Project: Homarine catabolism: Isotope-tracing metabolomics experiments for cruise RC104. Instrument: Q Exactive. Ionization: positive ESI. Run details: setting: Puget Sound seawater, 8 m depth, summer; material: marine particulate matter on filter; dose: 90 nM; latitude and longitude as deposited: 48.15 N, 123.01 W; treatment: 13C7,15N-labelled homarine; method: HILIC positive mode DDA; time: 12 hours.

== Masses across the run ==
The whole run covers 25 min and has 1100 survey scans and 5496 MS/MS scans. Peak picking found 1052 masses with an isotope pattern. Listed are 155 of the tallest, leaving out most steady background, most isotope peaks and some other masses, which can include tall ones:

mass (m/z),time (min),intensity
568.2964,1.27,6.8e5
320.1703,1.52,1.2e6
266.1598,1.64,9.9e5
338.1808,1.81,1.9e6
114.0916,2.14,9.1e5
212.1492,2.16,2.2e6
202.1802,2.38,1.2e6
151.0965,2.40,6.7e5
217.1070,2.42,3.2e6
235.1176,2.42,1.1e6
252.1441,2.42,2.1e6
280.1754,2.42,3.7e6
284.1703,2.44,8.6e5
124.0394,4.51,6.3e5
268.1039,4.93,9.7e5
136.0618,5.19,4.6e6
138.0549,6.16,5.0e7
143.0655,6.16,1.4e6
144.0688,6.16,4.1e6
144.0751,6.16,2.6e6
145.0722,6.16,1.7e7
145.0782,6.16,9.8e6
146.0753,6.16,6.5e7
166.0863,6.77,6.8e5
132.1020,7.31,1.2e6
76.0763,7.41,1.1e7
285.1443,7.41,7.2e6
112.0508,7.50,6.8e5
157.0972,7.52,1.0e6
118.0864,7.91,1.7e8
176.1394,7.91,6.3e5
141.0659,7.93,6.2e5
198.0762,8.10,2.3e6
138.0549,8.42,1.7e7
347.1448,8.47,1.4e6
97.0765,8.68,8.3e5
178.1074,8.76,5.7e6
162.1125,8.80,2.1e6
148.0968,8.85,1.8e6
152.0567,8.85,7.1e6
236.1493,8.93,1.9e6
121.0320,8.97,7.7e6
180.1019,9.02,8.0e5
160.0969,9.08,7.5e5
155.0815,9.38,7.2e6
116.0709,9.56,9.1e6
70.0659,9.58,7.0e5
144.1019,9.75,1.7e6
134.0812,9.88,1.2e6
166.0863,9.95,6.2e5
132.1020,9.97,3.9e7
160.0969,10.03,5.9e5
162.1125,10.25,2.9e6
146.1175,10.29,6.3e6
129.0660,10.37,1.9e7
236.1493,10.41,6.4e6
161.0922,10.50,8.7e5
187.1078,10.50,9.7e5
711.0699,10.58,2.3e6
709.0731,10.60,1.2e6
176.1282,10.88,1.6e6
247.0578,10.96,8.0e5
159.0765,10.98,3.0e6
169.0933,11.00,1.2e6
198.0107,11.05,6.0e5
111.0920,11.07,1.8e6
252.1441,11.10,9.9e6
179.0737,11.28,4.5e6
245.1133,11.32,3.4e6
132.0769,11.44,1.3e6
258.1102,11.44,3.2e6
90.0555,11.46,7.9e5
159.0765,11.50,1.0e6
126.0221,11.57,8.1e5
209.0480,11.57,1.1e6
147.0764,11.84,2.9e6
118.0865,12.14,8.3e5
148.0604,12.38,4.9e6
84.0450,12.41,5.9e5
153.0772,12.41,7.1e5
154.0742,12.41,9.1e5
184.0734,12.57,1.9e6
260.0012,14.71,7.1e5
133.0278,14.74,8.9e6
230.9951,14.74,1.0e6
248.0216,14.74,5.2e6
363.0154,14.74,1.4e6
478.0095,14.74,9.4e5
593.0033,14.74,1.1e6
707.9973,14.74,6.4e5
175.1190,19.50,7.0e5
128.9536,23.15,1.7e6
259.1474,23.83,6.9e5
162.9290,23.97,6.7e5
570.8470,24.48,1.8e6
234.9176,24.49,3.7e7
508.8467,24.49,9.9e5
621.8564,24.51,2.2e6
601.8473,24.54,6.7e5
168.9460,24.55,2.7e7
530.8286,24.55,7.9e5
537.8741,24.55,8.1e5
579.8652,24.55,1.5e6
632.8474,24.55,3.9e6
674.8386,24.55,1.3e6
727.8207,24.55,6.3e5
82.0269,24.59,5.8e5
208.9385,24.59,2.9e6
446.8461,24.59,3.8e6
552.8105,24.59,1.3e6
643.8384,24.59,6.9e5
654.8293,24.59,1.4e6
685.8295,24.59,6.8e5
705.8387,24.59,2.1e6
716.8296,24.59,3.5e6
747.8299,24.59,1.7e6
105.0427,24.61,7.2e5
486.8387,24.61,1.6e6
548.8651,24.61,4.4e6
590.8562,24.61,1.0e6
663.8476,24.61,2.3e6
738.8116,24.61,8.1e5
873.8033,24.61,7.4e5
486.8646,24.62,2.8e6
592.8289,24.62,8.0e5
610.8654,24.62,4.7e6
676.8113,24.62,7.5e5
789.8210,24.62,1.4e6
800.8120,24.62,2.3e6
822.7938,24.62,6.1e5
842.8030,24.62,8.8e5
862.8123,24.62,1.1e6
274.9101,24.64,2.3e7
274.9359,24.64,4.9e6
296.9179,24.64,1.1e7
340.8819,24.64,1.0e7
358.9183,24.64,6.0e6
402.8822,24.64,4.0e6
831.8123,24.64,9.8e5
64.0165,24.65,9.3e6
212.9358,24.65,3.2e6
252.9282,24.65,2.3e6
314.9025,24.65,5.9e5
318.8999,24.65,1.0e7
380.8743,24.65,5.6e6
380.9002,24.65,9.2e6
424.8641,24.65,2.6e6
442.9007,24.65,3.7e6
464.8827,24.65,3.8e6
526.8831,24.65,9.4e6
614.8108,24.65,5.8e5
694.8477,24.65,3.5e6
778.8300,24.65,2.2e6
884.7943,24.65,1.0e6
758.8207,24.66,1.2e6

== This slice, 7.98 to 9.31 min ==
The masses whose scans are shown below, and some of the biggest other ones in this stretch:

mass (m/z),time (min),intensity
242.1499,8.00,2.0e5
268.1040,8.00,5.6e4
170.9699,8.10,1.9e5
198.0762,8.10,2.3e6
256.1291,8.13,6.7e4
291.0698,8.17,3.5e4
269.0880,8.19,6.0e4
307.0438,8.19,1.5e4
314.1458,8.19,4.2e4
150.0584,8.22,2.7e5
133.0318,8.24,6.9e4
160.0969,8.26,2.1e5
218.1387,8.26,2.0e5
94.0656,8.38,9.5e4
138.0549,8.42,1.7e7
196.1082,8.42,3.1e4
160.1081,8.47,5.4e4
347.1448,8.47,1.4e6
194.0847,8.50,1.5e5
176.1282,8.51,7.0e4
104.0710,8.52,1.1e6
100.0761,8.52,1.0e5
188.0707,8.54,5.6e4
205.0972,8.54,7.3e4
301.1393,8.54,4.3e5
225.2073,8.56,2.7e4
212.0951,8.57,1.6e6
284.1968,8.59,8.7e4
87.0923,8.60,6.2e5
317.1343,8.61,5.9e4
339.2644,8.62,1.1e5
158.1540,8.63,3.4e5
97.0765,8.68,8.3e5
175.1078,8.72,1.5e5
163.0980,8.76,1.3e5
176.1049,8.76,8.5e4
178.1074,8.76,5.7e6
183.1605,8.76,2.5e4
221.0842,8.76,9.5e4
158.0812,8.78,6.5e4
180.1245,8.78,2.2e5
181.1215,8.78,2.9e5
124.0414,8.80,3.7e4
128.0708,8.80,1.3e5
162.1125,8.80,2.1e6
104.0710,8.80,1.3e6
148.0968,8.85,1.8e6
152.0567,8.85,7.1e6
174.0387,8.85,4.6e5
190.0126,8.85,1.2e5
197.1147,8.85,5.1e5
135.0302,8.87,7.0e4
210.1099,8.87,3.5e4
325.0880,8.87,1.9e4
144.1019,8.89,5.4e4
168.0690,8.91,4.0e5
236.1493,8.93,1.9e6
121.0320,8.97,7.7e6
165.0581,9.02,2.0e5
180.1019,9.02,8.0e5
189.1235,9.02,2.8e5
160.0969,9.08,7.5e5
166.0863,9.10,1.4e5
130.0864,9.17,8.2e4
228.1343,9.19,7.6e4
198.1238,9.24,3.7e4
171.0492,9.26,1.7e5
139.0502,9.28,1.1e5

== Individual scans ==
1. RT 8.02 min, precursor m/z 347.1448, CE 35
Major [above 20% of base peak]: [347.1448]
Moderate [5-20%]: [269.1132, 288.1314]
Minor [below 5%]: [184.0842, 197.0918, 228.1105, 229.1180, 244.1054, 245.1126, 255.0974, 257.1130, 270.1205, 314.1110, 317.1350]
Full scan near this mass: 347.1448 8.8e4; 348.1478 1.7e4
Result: Ion C14H23N2O8+, likely [M+H]+ of C14H22N2O8; structure open. Confidence 0.98. Likely class: Carboxylic acids and derivatives.
Assigned peaks: m/z 184.0842 C8H12N2O3+•; m/z 197.0918 C9H13N2O3+; m/z 228.1105 C10H16N2O4+•; m/z 244.1054 C10H16N2O5+•; m/z 269.1132 C12H17N2O5+ (C2H6O3 lost); m/z 314.1110 C13H18N2O7+•; m/z 317.1350 C13H21N2O7+ (CH2O lost); m/z 347.1448 C14H23N2O8+ precursor
Ranked candidates for C14H22N2O8 [M+H]+: 0.12 Porphyra-334, COC1=C(NC(C(=O)O)C(C)O)CC(O)(CO)CC1=NCC(=O)O; 0.88 something else

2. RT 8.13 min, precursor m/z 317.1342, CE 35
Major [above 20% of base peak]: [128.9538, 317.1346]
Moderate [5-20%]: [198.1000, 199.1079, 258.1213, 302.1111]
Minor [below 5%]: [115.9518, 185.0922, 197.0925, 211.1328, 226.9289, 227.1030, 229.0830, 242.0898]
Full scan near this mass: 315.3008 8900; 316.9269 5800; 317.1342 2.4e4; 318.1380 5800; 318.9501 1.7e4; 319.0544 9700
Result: Ion formula probably C13H21N2O7+. This scan alone may not settle the call.

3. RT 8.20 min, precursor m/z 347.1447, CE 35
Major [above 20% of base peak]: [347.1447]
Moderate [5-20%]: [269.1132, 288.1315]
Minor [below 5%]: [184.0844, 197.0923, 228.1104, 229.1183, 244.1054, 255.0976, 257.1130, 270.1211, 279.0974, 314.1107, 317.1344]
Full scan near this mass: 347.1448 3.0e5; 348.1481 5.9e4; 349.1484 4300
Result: Ion C14H23N2O8+, likely [M+H]+ of C14H22N2O8; structure open. Confidence 0.99. Likely class: Carboxylic acids and derivatives.
Assigned peaks: m/z 184.0844 C8H12N2O3+•; m/z 197.0923 C9H13N2O3+; m/z 228.1104 C10H16N2O4+•; m/z 229.1183 C10H17N2O4+; m/z 244.1054 C10H16N2O5+•; m/z 255.0976 C11H15N2O5+ (C3H8O3 lost); m/z 257.1130 C11H17N2O5+ (C3H6O3 lost); m/z 269.1132 C12H17N2O5+ (C2H6O3 lost); m/z 270.1211 C12H18N2O5+•; m/z 317.1344 C13H21N2O7+ (CH2O lost); m/z 347.1447 C14H23N2O8+ precursor
Ranked candidates for C14H22N2O8 [M+H]+: 0.12 Porphyra-334, COC1=C(NC(C(=O)O)C(C)O)CC(O)(CO)CC1=NCC(=O)O; 0.88 something else

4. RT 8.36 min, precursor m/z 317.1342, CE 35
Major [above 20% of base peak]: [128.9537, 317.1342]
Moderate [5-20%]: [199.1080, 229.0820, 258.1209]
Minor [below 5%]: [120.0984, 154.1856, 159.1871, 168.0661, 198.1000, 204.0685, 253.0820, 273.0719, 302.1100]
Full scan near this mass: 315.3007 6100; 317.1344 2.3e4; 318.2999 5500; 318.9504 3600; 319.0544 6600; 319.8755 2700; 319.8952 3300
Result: Ion formula probably C13H21N2O7+. This scan alone may not settle the call. Confidence 0.77.
Assigned peaks: m/z 168.0661 C8H10NO3+; m/z 198.1000 C9H14N2O3+•; m/z 199.1080 C9H15N2O3+; m/z 229.0820 C9H13N2O5+ (C4H8O2 lost); m/z 253.0820 C11H13N2O5+; m/z 258.1209 C11H18N2O5+•; m/z 273.0719 C10H13N2O7+ (C3H8 lost); m/z 317.1342 C13H21N2O7+ precursor

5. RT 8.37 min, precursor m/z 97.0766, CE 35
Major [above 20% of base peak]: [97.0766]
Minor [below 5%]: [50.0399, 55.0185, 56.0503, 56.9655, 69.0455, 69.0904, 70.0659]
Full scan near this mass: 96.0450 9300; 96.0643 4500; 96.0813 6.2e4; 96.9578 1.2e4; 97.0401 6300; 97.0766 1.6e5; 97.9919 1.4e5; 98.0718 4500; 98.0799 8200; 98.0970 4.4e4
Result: Neutral losses: HCN to 70.0659, C2H4 to 69.0455.

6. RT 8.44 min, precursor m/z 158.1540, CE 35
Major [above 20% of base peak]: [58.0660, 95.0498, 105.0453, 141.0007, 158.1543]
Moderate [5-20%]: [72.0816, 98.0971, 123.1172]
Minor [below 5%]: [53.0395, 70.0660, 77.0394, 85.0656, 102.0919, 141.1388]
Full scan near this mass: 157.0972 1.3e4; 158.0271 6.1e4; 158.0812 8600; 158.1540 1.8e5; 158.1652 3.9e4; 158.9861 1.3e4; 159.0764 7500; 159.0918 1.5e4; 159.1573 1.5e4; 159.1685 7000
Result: Ion formula probably C9H20NO+. This spectrum alone may not be enough to confirm it. Much of the strong signal is not assigned to this ion.

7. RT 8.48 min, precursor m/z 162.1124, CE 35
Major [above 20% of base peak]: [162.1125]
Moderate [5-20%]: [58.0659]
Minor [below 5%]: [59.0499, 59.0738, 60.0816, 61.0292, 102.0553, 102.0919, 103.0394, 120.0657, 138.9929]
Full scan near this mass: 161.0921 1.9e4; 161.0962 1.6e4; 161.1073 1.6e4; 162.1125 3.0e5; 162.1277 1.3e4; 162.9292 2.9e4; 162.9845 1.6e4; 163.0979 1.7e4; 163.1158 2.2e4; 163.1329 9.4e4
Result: Tentatively (2-hydroxy-3-methoxy-3-oxopropyl)-trimethylazanium, COC(=O)C(O)C[N+](C)(C)C (C7H16NO3, [M]+). Confidence 0.51.
Assigned peaks: m/z 58.0659 C3H8N+; m/z 59.0499 C3H7O+; m/z 60.0816 C3H10N+; m/z 61.0292 C2H5O2+; m/z 102.0553 C4H8NO2+ (C3H8O lost); m/z 102.0919 C5H12NO+ (C2H4O2 lost); m/z 103.0394 C4H7O3+ (C3H9N lost); m/z 120.0657 C4H10NO3+ (C3H6 lost); m/z 162.1125 C7H16NO3+ precursor
Ranked candidates: 0.51 (2-hydroxy-3-methoxy-3-oxopropyl)-trimethylazanium, COC(=O)C(O)C[N+](C)(C)C as [M]+; 0.19 (2-carboxy-2-methoxyethyl)-trimethylazanium, COC(C[N+](C)(C)C)C(=O)[O-] as [M]+; 0.05 Carnitine, C[N+](C)(C)CC(O)CC(=O)O as [M]+; 0.25 something else

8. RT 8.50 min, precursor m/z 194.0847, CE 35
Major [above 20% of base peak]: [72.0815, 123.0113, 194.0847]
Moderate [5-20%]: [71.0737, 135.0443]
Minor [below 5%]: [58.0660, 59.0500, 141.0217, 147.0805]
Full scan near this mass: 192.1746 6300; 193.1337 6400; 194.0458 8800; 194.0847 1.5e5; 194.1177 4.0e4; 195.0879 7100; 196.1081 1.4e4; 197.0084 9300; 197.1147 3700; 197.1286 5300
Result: Ion formula probably C7H16NO3S+. Confidence 0.77.
Assigned peaks: m/z 58.0660 C3H8N+; m/z 72.0815 C4H10N+; m/z 123.0113 C3H7O3S+ (C4H9N lost); m/z 194.0847 C7H16NO3S+ precursor

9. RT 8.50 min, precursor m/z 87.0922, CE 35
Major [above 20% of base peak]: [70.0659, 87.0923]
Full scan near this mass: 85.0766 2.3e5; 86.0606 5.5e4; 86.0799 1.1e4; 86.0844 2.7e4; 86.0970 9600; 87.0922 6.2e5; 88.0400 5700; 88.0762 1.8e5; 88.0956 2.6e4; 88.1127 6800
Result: Ion C4H11N2+, likely [M+H]+ of C4H10N2; structure open. Confidence 0.85.
Assigned peaks: m/z 70.0659 C4H8N+ (NH3 lost); m/z 87.0923 C4H11N2+ precursor
Ranked candidates for C4H10N2 [M+H]+: 0.11 2-methylprop-1-ene-1,1-diamine, CC(C)=C(N)N; 0.04 1-imino-2-methylpropan-2-amine, CC(C)(N)C=N; 0.04 but-3-ene-1,1-diamine, C=CCC(N)N; 0.04 2-(methylideneamino)propan-2-amine, C=NC(C)(C)N; 0.03 pyrrolidin-3-amine, NC1CCNC1; 0.74 something else

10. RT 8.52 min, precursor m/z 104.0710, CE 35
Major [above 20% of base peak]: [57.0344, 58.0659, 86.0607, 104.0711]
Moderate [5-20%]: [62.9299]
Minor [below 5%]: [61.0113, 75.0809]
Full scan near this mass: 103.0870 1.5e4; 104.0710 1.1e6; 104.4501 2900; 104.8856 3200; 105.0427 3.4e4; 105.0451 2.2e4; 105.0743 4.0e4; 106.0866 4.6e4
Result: Likely 3-aminoisobutanoic acid, CC(CN)C(=O)O (C4H9NO2, [M+H]+). Confidence 0.80.
Assigned peaks: m/z 57.0344 C3H5O+ (CH5NO lost); m/z 58.0659 C3H8N+ (CH2O2 lost); m/z 86.0607 C4H8NO+ (H2O lost); m/z 104.0711 C4H10NO2+ precursor
Ranked candidates for C4H9NO2 [M+H]+: 0.80 3-aminoisobutanoic acid, CC(CN)C(=O)O; 0.20 something else

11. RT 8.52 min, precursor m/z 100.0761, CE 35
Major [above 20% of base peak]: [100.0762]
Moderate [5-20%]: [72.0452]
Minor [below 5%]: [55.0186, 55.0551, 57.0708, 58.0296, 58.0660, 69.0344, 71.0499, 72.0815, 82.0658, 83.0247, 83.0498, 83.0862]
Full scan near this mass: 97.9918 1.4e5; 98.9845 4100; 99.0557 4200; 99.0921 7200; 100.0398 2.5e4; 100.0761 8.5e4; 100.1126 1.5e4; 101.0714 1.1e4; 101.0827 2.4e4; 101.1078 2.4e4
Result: Ion C5H10NO+, likely [M+H]+ of C5H9NO; structure open. Confidence 0.87.
Assigned peaks: m/z 55.0186 C3H3O+ (C2H7N lost); m/z 55.0551 C4H7+ (CH3NO lost); m/z 57.0708 C4H9+ (HNCO lost); m/z 58.0296 C2H4NO+ (C3H6 lost); m/z 58.0660 C3H8N+ (C2H2O lost); m/z 69.0344 C4H5O+ (CH5N lost); m/z 71.0499 C4H7O+ (CH3N lost); m/z 72.0452 C3H6NO+ (C2H4 lost); m/z 72.0815 C4H10N+ (CO lost); m/z 82.0658 C5H8N+ (H2O lost); m/z 83.0498 C5H7O+ (NH3 lost); m/z 100.0762 C5H10NO+ precursor
Ranked candidates for C5H9NO [M+H]+: 0.16 Butyl isocyanate, CCCCN=C=O; 0.07 4-ethylazetidin-2-one, CCC1CC(=O)N1; 0.77 something else

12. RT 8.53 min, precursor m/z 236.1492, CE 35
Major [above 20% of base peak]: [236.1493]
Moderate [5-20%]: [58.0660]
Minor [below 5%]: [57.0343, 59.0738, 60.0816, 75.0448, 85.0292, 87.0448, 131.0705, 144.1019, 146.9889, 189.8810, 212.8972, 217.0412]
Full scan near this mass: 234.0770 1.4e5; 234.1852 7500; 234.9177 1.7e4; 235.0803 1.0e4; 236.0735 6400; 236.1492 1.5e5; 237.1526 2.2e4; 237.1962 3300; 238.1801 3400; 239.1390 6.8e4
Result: Likely C[N+](C)(C)C(CCOCC(O)CO)C(=O)[O-] (C10H21NO5, [M+H]+). Confidence 0.75. Likely class: Carboxylic acids and derivatives.
Assigned peaks: m/z 57.0343 C3H5O+; m/z 58.0660 C3H8N+; m/z 60.0816 C3H10N+ protonated trimethylamine; m/z 75.0448 C3H7O2+; m/z 85.0292 C4H5O2+; m/z 87.0448 C4H7O2+; m/z 131.0705 C6H11O3+; m/z 144.1019 C7H14NO2+ (C3H8O3 lost); m/z 236.1493 C10H22NO5+ precursor
Ranked candidates for C10H21NO5 [M+H]+: 0.75 C[N+](C)(C)C(CCOCC(O)CO)C(=O)[O-]; 0.25 something else

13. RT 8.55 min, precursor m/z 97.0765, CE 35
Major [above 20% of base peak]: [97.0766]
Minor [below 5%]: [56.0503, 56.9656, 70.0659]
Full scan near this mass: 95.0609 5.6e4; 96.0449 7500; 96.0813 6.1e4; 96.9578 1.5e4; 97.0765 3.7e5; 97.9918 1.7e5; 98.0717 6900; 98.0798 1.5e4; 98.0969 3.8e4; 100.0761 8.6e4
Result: Ion formula probably C5H9N2+. Confidence 0.59.
Assigned peaks: m/z 56.0503 C3H6N+ (C2H3N lost); m/z 70.0659 C4H8N+ (HCN lost); m/z 97.0766 C5H9N2+ precursor

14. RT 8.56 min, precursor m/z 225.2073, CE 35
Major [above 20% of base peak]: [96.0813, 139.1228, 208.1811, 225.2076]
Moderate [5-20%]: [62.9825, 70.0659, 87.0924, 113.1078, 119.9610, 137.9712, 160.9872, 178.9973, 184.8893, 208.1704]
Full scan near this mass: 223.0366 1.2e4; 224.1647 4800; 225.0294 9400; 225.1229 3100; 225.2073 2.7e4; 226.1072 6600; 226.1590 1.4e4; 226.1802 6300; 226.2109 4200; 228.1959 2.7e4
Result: Ion C12H25N4+, likely [M+H]+ of C12H24N4; structure open. Confidence 0.90.
Assigned peaks: m/z 70.0659 C4H8N+; m/z 87.0924 C4H11N2+; m/z 96.0813 C6H10N+; m/z 113.1078 C6H13N2+; m/z 139.1228 C8H15N2+ (C4H10N2 lost); m/z 208.1811 C12H22N3+ (NH3 lost); m/z 225.2076 C12H25N4+ precursor
Ranked candidates for C12H24N4 [M+H]+: 0.14 CC1CC2NC(C)NC3NC(C)CC(N1)C23; 0.10 5,12-dimethyl-1,4,8,11-tetrazacyclotetradeca-4,11-diene, CC1=NCCNCCC(C)=NCCNCC1; 0.04 CC1CC2NC(C)CC3NC(C)CC(N1)N32; 0.72 something else

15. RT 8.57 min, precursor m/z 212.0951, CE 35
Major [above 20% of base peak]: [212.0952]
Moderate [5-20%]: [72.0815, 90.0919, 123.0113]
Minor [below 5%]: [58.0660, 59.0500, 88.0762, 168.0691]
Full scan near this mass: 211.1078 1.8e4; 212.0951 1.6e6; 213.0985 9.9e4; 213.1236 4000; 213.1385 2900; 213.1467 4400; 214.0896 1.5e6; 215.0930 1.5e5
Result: Ion formula C7H18NO4S+; adduct and structure open. Confidence 1.00. Likely class: Organic sulfonic acids and derivatives.
Assigned peaks: m/z 58.0660 C3H8N+; m/z 59.0500 C3H7O+; m/z 72.0815 C4H10N+; m/z 88.0762 C4H10NO+; m/z 90.0919 C4H12NO+; m/z 123.0113 C3H7O3S+ (C4H11NO lost); m/z 168.0691 C5H14NO3S+ (C2H4O lost); m/z 212.0952 C7H18NO4S+ precursor

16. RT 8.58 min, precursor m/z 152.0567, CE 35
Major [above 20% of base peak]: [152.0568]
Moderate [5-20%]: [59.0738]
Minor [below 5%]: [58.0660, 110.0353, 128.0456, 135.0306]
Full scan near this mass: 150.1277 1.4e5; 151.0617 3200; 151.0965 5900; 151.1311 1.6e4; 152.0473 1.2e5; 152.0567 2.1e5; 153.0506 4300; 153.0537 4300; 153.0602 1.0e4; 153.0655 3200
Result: Neutral losses: NH3 to 135.0306. Low-mass fragments fit 135.0306 C5H3N4O+, 110.0353 C4H4N3O+.

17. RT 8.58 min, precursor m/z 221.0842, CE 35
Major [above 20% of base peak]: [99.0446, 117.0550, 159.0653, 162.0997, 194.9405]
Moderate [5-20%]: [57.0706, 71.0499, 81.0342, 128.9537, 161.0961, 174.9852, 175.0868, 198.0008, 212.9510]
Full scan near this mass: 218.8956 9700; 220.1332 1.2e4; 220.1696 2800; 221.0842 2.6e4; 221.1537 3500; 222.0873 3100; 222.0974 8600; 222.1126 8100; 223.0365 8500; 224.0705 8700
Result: Ion C9H17O4S+, likely [M]+ of C9H17O4S; structure open. Confidence 0.85.
Assigned peaks: m/z 57.0706 C4H9+; m/z 71.0499 C4H7O+; m/z 81.0342 C5H5O+; m/z 99.0446 C5H7O2+; m/z 117.0550 C5H9O3+; m/z 159.0653 C7H11O4+ (C2H6S lost)
Ranked candidates for C9H17O4S [M]+: 0.09 CC(=O)OC(CC[S+](C)C)CC(=O)O (in silico); 0.05 CC(=O)OCC(C[S+](C)C)OC(C)=O (in silico); 0.04 COC(=O)CC(C[S+](C)C)OC(C)=O (in silico); 0.82 something else

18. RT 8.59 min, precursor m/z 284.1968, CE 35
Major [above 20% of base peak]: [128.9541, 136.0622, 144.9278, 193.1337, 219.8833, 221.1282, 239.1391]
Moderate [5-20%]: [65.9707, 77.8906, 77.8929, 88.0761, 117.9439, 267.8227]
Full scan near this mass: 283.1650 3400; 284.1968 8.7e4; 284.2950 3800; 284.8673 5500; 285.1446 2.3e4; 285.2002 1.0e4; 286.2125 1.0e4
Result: Ion formula probably C14H26N3O3+. This scan alone may not settle the call.

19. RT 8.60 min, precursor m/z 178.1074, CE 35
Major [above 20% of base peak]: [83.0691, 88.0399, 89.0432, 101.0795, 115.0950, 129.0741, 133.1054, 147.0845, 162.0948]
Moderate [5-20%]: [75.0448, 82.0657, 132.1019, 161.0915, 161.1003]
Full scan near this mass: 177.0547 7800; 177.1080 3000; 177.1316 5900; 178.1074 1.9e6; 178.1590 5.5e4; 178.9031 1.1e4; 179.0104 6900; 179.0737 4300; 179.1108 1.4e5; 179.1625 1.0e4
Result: Ion C7H16NO4+, likely [M+H]+ of C7H15NO4; structure open. Much of the strong signal is not assigned to this ion.

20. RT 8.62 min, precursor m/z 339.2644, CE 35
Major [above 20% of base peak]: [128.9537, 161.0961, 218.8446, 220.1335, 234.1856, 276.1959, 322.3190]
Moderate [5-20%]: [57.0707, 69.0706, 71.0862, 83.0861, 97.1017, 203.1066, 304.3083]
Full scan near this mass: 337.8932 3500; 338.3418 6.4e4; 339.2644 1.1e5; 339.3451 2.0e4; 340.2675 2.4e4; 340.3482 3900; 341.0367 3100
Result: Low-mass fragments fit 161.0961 C11H13O+, 97.1017 C7H13+, 83.0861 C6H11+, 71.0862 C5H11+, 69.0706 C5H9+.

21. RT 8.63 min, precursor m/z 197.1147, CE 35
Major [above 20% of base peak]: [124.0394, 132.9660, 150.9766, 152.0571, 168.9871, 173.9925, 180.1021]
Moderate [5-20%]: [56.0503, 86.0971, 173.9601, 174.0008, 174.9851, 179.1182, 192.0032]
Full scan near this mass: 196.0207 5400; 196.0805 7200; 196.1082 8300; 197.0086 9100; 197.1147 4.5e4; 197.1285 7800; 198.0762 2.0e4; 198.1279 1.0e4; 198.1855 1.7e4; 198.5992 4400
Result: Neutral losses: C2H7N to 152.0571. Low-mass fragments fit 124.0394 C6H6NO2+.

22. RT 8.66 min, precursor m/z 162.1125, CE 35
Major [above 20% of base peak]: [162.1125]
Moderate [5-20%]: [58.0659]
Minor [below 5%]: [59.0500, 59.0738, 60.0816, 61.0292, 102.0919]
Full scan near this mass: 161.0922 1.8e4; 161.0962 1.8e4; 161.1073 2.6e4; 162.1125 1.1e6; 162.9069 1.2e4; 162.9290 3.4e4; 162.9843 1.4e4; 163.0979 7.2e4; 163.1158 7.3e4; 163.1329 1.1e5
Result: Tentatively (2-hydroxy-3-methoxy-3-oxopropyl)-trimethylazanium, COC(=O)C(O)C[N+](C)(C)C (C7H16NO3, [M]+). Confidence 0.52. Likely class: Organonitrogen compounds.
Assigned peaks: m/z 58.0659 C3H8N+; m/z 59.0500 C3H7O+; m/z 60.0816 C3H10N+; m/z 61.0292 C2H5O2+; m/z 102.0919 C5H12NO+ (C2H4O2 lost); m/z 162.1125 C7H16NO3+ precursor
Ranked candidates: 0.52 (2-hydroxy-3-methoxy-3-oxopropyl)-trimethylazanium, COC(=O)C(O)C[N+](C)(C)C as [M]+; 0.19 (2-carboxy-2-methoxyethyl)-trimethylazanium, COC(C[N+](C)(C)C)C(=O)[O-] as [M]+; 0.05 Carnitine, C[N+](C)(C)CC(O)CC(=O)O as [M]+; 0.24 something else

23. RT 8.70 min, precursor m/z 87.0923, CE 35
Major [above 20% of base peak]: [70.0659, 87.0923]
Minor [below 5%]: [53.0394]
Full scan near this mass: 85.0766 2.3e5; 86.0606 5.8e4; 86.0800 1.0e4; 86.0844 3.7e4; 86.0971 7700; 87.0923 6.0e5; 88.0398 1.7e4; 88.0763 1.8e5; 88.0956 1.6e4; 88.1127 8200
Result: Ion C4H11N2+, likely [M+H]+ of C4H10N2; structure open. Confidence 0.85.
Assigned peaks: m/z 70.0659 C4H8N+ (NH3 lost); m/z 87.0923 C4H11N2+ precursor
Ranked candidates for C4H10N2 [M+H]+: 0.11 2-methylprop-1-ene-1,1-diamine, CC(C)=C(N)N; 0.04 1-imino-2-methylpropan-2-amine, CC(C)(N)C=N; 0.04 but-3-ene-1,1-diamine, C=CCC(N)N; 0.04 2-(methylideneamino)propan-2-amine, C=NC(C)(C)N; 0.03 pyrrolidin-3-amine, NC1CCNC1; 0.74 something else

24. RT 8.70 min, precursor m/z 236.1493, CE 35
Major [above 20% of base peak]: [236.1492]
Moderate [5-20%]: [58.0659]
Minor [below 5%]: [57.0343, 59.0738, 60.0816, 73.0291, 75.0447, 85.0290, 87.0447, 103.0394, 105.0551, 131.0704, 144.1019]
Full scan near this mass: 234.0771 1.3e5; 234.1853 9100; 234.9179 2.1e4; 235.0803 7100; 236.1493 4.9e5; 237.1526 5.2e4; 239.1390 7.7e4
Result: Likely C[N+](C)(C)C(CCOCC(O)CO)C(=O)[O-] (C10H21NO5, [M+H]+). Confidence 0.76. Likely class: Carboxylic acids and derivatives.
Assigned peaks: m/z 57.0343 C3H5O+; m/z 58.0659 C3H8N+; m/z 60.0816 C3H10N+ protonated trimethylamine; m/z 73.0291 C3H5O2+; m/z 75.0447 C3H7O2+; m/z 85.0290 C4H5O2+; m/z 87.0447 C4H7O2+; m/z 103.0394 C4H7O3+; m/z 105.0551 C4H9O3+; m/z 131.0704 C6H11O3+; m/z 144.1019 C7H14NO2+ (C3H8O3 lost); m/z 236.1492 C10H22NO5+ precursor
Ranked candidates for C10H21NO5 [M+H]+: 0.76 C[N+](C)(C)C(CCOCC(O)CO)C(=O)[O-]; 0.24 something else

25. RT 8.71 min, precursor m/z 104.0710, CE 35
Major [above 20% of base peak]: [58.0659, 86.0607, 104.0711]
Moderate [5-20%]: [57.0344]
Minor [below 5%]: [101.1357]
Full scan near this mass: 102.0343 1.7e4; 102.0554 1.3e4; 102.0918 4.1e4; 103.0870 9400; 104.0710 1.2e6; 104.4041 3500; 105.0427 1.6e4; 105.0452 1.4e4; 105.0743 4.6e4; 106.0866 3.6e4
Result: [M+H]+ of C4H9NO2; a weak lead is 3-aminoisobutanoic acid, CC(CN)C(=O)O or something close to it. Confidence 0.58.
Assigned peaks: m/z 57.0344 C3H5O+ (CH5NO lost); m/z 58.0659 C3H8N+ (CH2O2 lost); m/z 86.0607 C4H8NO+ (H2O lost); m/z 104.0711 C4H10NO2+ precursor
Ranked candidates for C4H9NO2 [M+H]+: 0.35 3-aminoisobutanoic acid, CC(CN)C(=O)O; 0.65 something else

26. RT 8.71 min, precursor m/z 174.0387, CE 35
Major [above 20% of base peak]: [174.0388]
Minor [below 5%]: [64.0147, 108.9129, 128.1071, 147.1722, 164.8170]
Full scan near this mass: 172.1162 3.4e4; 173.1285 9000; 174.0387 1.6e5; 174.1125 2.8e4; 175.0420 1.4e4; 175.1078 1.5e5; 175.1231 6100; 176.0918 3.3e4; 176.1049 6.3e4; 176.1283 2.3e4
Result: Ion formula C5H5N5NaO+; adduct and structure open. Another ion of the same compound would help confirm this.

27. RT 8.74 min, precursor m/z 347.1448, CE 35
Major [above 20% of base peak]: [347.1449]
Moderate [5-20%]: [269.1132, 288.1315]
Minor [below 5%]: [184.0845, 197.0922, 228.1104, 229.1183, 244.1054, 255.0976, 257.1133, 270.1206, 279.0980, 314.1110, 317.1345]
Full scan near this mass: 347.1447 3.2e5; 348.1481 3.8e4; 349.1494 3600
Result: Ion C14H23N2O8+, likely [M+H]+ of C14H22N2O8; structure open. Confidence 0.99. Likely class: Carboxylic acids and derivatives.
Assigned peaks: m/z 184.0845 C8H12N2O3+•; m/z 197.0922 C9H13N2O3+; m/z 228.1104 C10H16N2O4+•; m/z 229.1183 C10H17N2O4+; m/z 244.1054 C10H16N2O5+•; m/z 255.0976 C11H15N2O5+ (C3H8O3 lost); m/z 257.1133 C11H17N2O5+ (C3H6O3 lost); m/z 269.1132 C12H17N2O5+ (C2H6O3 lost); m/z 279.0980 C13H15N2O5+; m/z 314.1110 C13H18N2O7+•; m/z 317.1345 C13H21N2O7+ (CH2O lost); m/z 347.1449 C14H23N2O8+ precursor
Ranked candidates for C14H22N2O8 [M+H]+: 0.12 Porphyra-334, COC1=C(NC(C(=O)O)C(C)O)CC(O)(CO)CC1=NCC(=O)O; 0.88 something else

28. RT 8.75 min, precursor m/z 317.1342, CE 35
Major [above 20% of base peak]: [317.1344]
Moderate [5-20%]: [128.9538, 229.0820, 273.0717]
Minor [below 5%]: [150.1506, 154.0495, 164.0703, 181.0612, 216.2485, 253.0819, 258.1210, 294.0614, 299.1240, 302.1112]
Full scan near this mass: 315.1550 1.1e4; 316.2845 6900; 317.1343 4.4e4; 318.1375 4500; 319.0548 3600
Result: Ion C13H21N2O7+, likely [M+H]+ of C13H20N2O7; structure open. Confidence 0.90. Likely class: Carboxylic acids and derivatives. This scan alone may not settle the call.
Assigned peaks: m/z 154.0495 C7H8NO3+; m/z 164.0703 C9H10NO2+; m/z 181.0612 C8H9N2O3+; m/z 229.0820 C9H13N2O5+ (C4H8O2 lost); m/z 253.0819 C11H13N2O5+; m/z 258.1210 C11H18N2O5+•; m/z 273.0717 C10H13N2O7+ (C3H8 lost); m/z 299.1240 C13H19N2O6+ (H2O lost); m/z 302.1112 C12H18N2O7+•; m/z 317.1344 C13H21N2O7+ precursor
Ranked candidates for C13H20N2O7 [M+H]+: 0.11 COC1=C(NCC(=O)O)CC(O)(CO)CC1=NC=C(O)CO (in silico); 0.03 COC1=C(NC(C)C(=O)O)CC(O)(CO)CC1=NCC(=O)O (in silico); 0.03 COC1=C(NC(CO)C(=O)O)CC(CO)CC1=NCC(=O)O; 0.83 something else

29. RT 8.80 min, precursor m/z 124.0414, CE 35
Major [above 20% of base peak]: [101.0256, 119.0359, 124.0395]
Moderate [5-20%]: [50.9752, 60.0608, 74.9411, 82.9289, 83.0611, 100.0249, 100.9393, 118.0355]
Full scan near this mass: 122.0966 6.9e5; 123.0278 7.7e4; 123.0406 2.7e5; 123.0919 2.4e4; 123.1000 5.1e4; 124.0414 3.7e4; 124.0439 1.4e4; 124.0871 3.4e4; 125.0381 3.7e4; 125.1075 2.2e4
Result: Unknown. The spectrum may be mixed.

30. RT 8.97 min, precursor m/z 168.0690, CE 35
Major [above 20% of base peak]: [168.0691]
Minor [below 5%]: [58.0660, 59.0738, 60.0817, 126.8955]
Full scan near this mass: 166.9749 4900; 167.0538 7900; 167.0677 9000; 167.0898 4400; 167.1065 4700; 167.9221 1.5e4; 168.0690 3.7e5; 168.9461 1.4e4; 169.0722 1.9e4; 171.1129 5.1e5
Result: Ion formula C5H14NO3S+; adduct and structure open. Confidence 0.97. Likely class: Organic sulfonic acids and derivatives.
Assigned peaks: m/z 58.0660 C3H8N+; m/z 60.0817 C3H10N+; m/z 168.0691 C5H14NO3S+ precursor
Ranked candidates: 0.47 trimethyl(2-sulfoethyl)azanium, C[N+](C)(C)CCS(=O)(=O)[O-] as [M+H]+; 0.06 methoxysulfonylmethyl(trimethyl)azanium, COS(=O)(=O)C[N+](C)(C)C as [M]+; 0.47 something else

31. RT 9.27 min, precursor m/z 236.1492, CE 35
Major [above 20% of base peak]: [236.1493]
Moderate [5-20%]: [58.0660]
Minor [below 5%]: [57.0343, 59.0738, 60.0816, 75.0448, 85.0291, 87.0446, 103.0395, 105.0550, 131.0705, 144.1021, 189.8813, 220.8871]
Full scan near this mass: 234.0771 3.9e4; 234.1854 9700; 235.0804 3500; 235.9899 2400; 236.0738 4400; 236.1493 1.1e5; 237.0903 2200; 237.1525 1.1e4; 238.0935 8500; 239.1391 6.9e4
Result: Likely C[N+](C)(C)C(CCOCC(O)CO)C(=O)[O-] (C10H21NO5, [M+H]+). Confidence 0.75. Likely class: Carboxylic acids and derivatives.
Assigned peaks: m/z 57.0343 C3H5O+; m/z 58.0660 C3H8N+; m/z 60.0816 C3H10N+ protonated trimethylamine; m/z 75.0448 C3H7O2+; m/z 85.0291 C4H5O2+; m/z 87.0446 C4H7O2+; m/z 103.0395 C4H7O3+; m/z 105.0550 C4H9O3+; m/z 131.0705 C6H11O3+; m/z 144.1021 C7H14NO2+ (C3H8O3 lost); m/z 236.1493 C10H22NO5+ precursor
Ranked candidates for C10H21NO5 [M+H]+: 0.75 C[N+](C)(C)C(CCOCC(O)CO)C(=O)[O-]; 0.25 something else

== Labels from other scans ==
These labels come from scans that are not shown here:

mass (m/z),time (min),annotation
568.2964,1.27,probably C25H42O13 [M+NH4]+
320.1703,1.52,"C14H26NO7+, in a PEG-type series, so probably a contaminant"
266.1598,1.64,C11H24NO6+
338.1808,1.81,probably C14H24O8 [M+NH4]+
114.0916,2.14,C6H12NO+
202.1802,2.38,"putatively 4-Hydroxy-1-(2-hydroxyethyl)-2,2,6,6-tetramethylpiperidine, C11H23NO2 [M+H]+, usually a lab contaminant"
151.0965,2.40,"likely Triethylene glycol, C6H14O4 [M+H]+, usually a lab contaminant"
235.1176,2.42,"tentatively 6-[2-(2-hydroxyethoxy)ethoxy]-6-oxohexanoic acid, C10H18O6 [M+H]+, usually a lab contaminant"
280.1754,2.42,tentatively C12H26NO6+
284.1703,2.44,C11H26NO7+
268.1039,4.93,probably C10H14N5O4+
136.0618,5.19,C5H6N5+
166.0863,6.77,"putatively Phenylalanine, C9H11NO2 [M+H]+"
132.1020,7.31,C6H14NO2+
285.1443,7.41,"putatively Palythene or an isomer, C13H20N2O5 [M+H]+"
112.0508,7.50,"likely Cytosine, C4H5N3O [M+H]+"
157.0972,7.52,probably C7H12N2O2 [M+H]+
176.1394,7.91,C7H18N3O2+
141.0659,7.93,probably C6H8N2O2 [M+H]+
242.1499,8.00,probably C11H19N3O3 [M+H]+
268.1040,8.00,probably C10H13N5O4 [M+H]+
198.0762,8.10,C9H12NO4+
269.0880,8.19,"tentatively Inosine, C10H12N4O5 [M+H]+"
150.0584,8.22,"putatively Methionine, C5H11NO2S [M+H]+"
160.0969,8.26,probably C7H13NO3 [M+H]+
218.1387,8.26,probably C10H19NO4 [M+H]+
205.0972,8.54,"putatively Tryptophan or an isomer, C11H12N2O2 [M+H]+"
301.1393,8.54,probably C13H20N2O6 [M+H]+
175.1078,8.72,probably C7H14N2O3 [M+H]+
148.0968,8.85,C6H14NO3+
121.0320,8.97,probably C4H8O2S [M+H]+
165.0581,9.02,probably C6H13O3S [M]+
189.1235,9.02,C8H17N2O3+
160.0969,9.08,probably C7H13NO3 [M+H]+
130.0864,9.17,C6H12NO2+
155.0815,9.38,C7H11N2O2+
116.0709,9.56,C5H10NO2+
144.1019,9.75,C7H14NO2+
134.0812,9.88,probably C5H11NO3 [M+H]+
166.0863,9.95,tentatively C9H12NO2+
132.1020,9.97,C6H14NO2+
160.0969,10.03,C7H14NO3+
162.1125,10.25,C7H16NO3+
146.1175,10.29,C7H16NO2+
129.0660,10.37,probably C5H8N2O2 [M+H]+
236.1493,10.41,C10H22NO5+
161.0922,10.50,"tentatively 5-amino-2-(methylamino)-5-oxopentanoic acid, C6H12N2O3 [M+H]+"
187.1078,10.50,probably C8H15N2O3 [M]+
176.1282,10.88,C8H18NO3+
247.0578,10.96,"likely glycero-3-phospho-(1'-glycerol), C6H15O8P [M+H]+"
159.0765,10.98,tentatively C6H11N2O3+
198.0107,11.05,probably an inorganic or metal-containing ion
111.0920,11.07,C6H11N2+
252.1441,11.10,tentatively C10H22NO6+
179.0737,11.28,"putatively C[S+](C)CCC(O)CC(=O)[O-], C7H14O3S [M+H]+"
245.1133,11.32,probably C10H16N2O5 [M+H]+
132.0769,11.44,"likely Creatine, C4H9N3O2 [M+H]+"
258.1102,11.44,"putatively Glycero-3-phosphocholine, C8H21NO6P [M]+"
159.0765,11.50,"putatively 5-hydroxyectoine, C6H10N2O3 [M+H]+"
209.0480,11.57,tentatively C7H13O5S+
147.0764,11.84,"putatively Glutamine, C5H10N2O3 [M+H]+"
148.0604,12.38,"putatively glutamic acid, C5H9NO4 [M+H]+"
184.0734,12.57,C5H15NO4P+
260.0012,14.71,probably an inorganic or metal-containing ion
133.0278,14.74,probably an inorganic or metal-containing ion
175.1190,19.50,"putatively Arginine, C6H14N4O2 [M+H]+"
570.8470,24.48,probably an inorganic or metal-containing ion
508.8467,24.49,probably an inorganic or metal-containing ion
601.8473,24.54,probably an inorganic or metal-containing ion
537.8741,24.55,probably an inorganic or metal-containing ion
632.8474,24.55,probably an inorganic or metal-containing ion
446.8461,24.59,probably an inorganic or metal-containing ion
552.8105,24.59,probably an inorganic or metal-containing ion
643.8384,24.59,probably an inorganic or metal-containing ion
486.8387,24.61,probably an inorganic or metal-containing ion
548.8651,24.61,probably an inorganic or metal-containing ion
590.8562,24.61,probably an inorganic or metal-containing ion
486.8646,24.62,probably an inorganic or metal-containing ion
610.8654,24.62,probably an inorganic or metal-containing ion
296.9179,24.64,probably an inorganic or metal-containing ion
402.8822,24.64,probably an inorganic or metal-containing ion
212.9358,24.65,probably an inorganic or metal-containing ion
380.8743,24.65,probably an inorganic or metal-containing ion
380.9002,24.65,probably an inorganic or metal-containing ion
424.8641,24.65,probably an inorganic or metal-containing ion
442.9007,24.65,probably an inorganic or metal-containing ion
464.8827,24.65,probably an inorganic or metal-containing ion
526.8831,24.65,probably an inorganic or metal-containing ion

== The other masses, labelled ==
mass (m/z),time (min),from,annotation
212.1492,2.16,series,"probably an ethoxylated polymer, in a series 44.026 Da apart in neutral mass"
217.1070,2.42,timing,"probably [M+H-H2O]+ of the molecule that gives 235.1176 (C10H18O6), usually a lab contaminant"
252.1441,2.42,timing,"probably [M+NH4]+ of the molecule that gives 235.1176 (C10H18O6), usually a lab contaminant"
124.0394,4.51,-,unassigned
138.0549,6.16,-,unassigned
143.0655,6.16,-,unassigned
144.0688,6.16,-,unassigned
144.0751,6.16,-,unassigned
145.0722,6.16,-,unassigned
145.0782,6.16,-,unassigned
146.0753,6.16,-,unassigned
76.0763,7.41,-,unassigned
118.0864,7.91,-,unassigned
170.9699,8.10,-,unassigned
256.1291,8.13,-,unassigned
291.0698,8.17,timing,probably [M+Na]+ of the molecule that gives 269.0880 (tentatively Inosine)
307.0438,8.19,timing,probably [M+K]+ of the molecule that gives 269.0880 (tentatively Inosine)
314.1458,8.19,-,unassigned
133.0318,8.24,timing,probably [M+H-NH3]+ of the molecule that gives 150.0584 (putatively Methionine)
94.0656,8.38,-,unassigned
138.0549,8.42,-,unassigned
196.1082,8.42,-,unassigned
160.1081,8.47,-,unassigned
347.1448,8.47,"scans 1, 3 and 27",probably C14H22N2O8 [M+H]+
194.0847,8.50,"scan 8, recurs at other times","tentatively C7H16NO3S+ (perhaps background, or a peak's tail)"
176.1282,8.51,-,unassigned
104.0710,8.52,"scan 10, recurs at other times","likely 3-aminoisobutanoic acid, C4H9NO2 [M+H]+ (perhaps background, or a peak's tail)"
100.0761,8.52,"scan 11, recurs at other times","probably C5H9NO [M+H]+ (perhaps background, or a peak's tail)"
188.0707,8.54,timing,probably [M+H-NH3]+ of the molecule that gives 205.0972 (putatively Tryptophan or an isomer)
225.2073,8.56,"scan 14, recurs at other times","probably C12H24N4 [M+H]+ (perhaps background, or a peak's tail)"
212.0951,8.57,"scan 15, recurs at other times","C7H18NO4S+ (perhaps background, or a peak's tail)"
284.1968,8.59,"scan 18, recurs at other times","tentatively C14H26N3O3+ (perhaps background, or a peak's tail)"
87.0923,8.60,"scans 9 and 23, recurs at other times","probably C4H10N2 [M+H]+ (perhaps background, or a peak's tail)"
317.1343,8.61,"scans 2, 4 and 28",probably C13H20N2O7 [M+H]+
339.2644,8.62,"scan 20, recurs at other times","unassigned (perhaps background, or a peak's tail)"
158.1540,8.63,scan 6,tentatively C9H20NO+ (the spectrum may be mixed)
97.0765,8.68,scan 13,tentatively C5H9N2+
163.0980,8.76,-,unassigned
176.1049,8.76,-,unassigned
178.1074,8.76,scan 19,probably C7H15NO4 [M+H]+ (the spectrum may be mixed)
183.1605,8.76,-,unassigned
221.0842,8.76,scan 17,probably C9H17O4S [M]+
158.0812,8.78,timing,probably [M+H-NH3]+ of the molecule that gives 175.1078 (C7H14N2O3)
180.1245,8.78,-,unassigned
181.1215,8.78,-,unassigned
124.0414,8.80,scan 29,unassigned
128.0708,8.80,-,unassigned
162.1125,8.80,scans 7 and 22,"tentatively (2-hydroxy-3-methoxy-3-oxopropyl)-trimethylazanium, C7H16NO3 [M]+"
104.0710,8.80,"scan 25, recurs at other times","tentatively 3-aminoisobutanoic acid or an isomer, C4H9NO2 [M+H]+ (perhaps background, or a peak's tail)"
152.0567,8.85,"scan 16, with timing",probably [M+H]+ of the molecule that gives 174.0387 (C5H5N5O)
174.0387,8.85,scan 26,"probably C5H5N5NaO+, which with 152.0567, 190.0126 and 325.0880 fits [M+Na]+ of C5H5N5O"
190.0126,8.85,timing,probably [M+K]+ of the molecule that gives 174.0387 (C5H5N5O)
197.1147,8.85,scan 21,unassigned
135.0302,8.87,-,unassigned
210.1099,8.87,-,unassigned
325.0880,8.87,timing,probably [2M+Na]+ of the molecule that gives 174.0387 (C5H5N5O)
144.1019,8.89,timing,probably an in-source fragment of the molecule that gives 236.1493 (likely C[N+](C)(C)C(CCOCC(O)CO)C(=O)[O-])
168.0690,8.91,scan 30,C5H14NO3S+
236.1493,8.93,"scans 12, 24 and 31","likely C[N+](C)(C)C(CCOCC(O)CO)C(=O)[O-], C10H21NO5 [M+H]+"
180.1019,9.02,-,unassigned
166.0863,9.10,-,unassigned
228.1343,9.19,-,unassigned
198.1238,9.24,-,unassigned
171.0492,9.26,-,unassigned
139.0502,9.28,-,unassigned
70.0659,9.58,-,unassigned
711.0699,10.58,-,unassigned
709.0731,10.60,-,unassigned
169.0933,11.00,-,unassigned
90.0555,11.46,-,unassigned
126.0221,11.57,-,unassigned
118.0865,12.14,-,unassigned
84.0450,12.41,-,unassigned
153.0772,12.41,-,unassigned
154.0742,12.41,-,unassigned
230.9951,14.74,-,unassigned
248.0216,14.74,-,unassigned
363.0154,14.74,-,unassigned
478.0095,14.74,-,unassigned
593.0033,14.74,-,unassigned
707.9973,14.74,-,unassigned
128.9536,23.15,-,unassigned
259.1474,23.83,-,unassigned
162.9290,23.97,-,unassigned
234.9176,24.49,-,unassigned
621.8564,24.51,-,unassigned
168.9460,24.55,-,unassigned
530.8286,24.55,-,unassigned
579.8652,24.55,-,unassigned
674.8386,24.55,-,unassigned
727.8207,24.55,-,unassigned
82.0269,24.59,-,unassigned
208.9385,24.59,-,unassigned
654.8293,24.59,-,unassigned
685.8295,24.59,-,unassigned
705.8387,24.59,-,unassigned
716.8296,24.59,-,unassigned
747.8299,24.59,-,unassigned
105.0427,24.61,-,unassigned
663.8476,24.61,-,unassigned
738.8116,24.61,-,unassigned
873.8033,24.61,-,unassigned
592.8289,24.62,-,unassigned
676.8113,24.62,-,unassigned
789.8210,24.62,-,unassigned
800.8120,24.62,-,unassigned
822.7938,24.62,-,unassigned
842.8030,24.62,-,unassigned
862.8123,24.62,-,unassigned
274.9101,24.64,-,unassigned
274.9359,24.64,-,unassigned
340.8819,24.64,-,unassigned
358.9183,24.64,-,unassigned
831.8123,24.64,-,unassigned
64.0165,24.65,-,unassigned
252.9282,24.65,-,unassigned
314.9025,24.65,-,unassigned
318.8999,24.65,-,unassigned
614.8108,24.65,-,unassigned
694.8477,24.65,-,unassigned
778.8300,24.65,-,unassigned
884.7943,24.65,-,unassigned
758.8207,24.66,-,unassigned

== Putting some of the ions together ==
- At 2.42 min, 3 masses probably come from one molecule, tentatively 6-[2-(2-hydroxyethoxy)ethoxy]-6-oxohexanoic acid (C10H18O6), usually a lab contaminant: 235.1176 [M+H]+, 252.1441 [M+NH4]+ and 217.1070 [M+H-H2O]+.
- At 8.19 min, 3 masses probably come from one molecule, tentatively Inosine (C10H12N4O5): 269.0880 [M+H]+, 291.0698 [M+Na]+ and 307.0438 [M+K]+.
- At 8.22 min, 2 masses probably come from one molecule, putatively Methionine (C5H11NO2S): 150.0584 [M+H]+ and 133.0318 [M+H-NH3]+.
- At 8.54 min, 2 masses probably come from one molecule, putatively Tryptophan or an isomer (C11H12N2O2): 205.0972 [M+H]+ and 188.0707 [M+H-NH3]+.
- At 8.72 min, 2 masses probably come from one molecule, C7H14N2O3: 175.1078 [M+H]+ and 158.0812 [M+H-NH3]+.
- At 8.85 min, 4 masses probably come from one molecule, C5H5N5O: 174.0387 [M+Na]+, 152.0567 [M+H]+, 190.0126 [M+K]+ and 325.0880 [2M+Na]+.
- At 8.93 min, 2 masses probably come from one molecule, likely C[N+](C)(C)C(CCOCC(O)CO)C(=O)[O-] (C10H21NO5): 236.1493 [M+H]+ and 144.1019 fragment.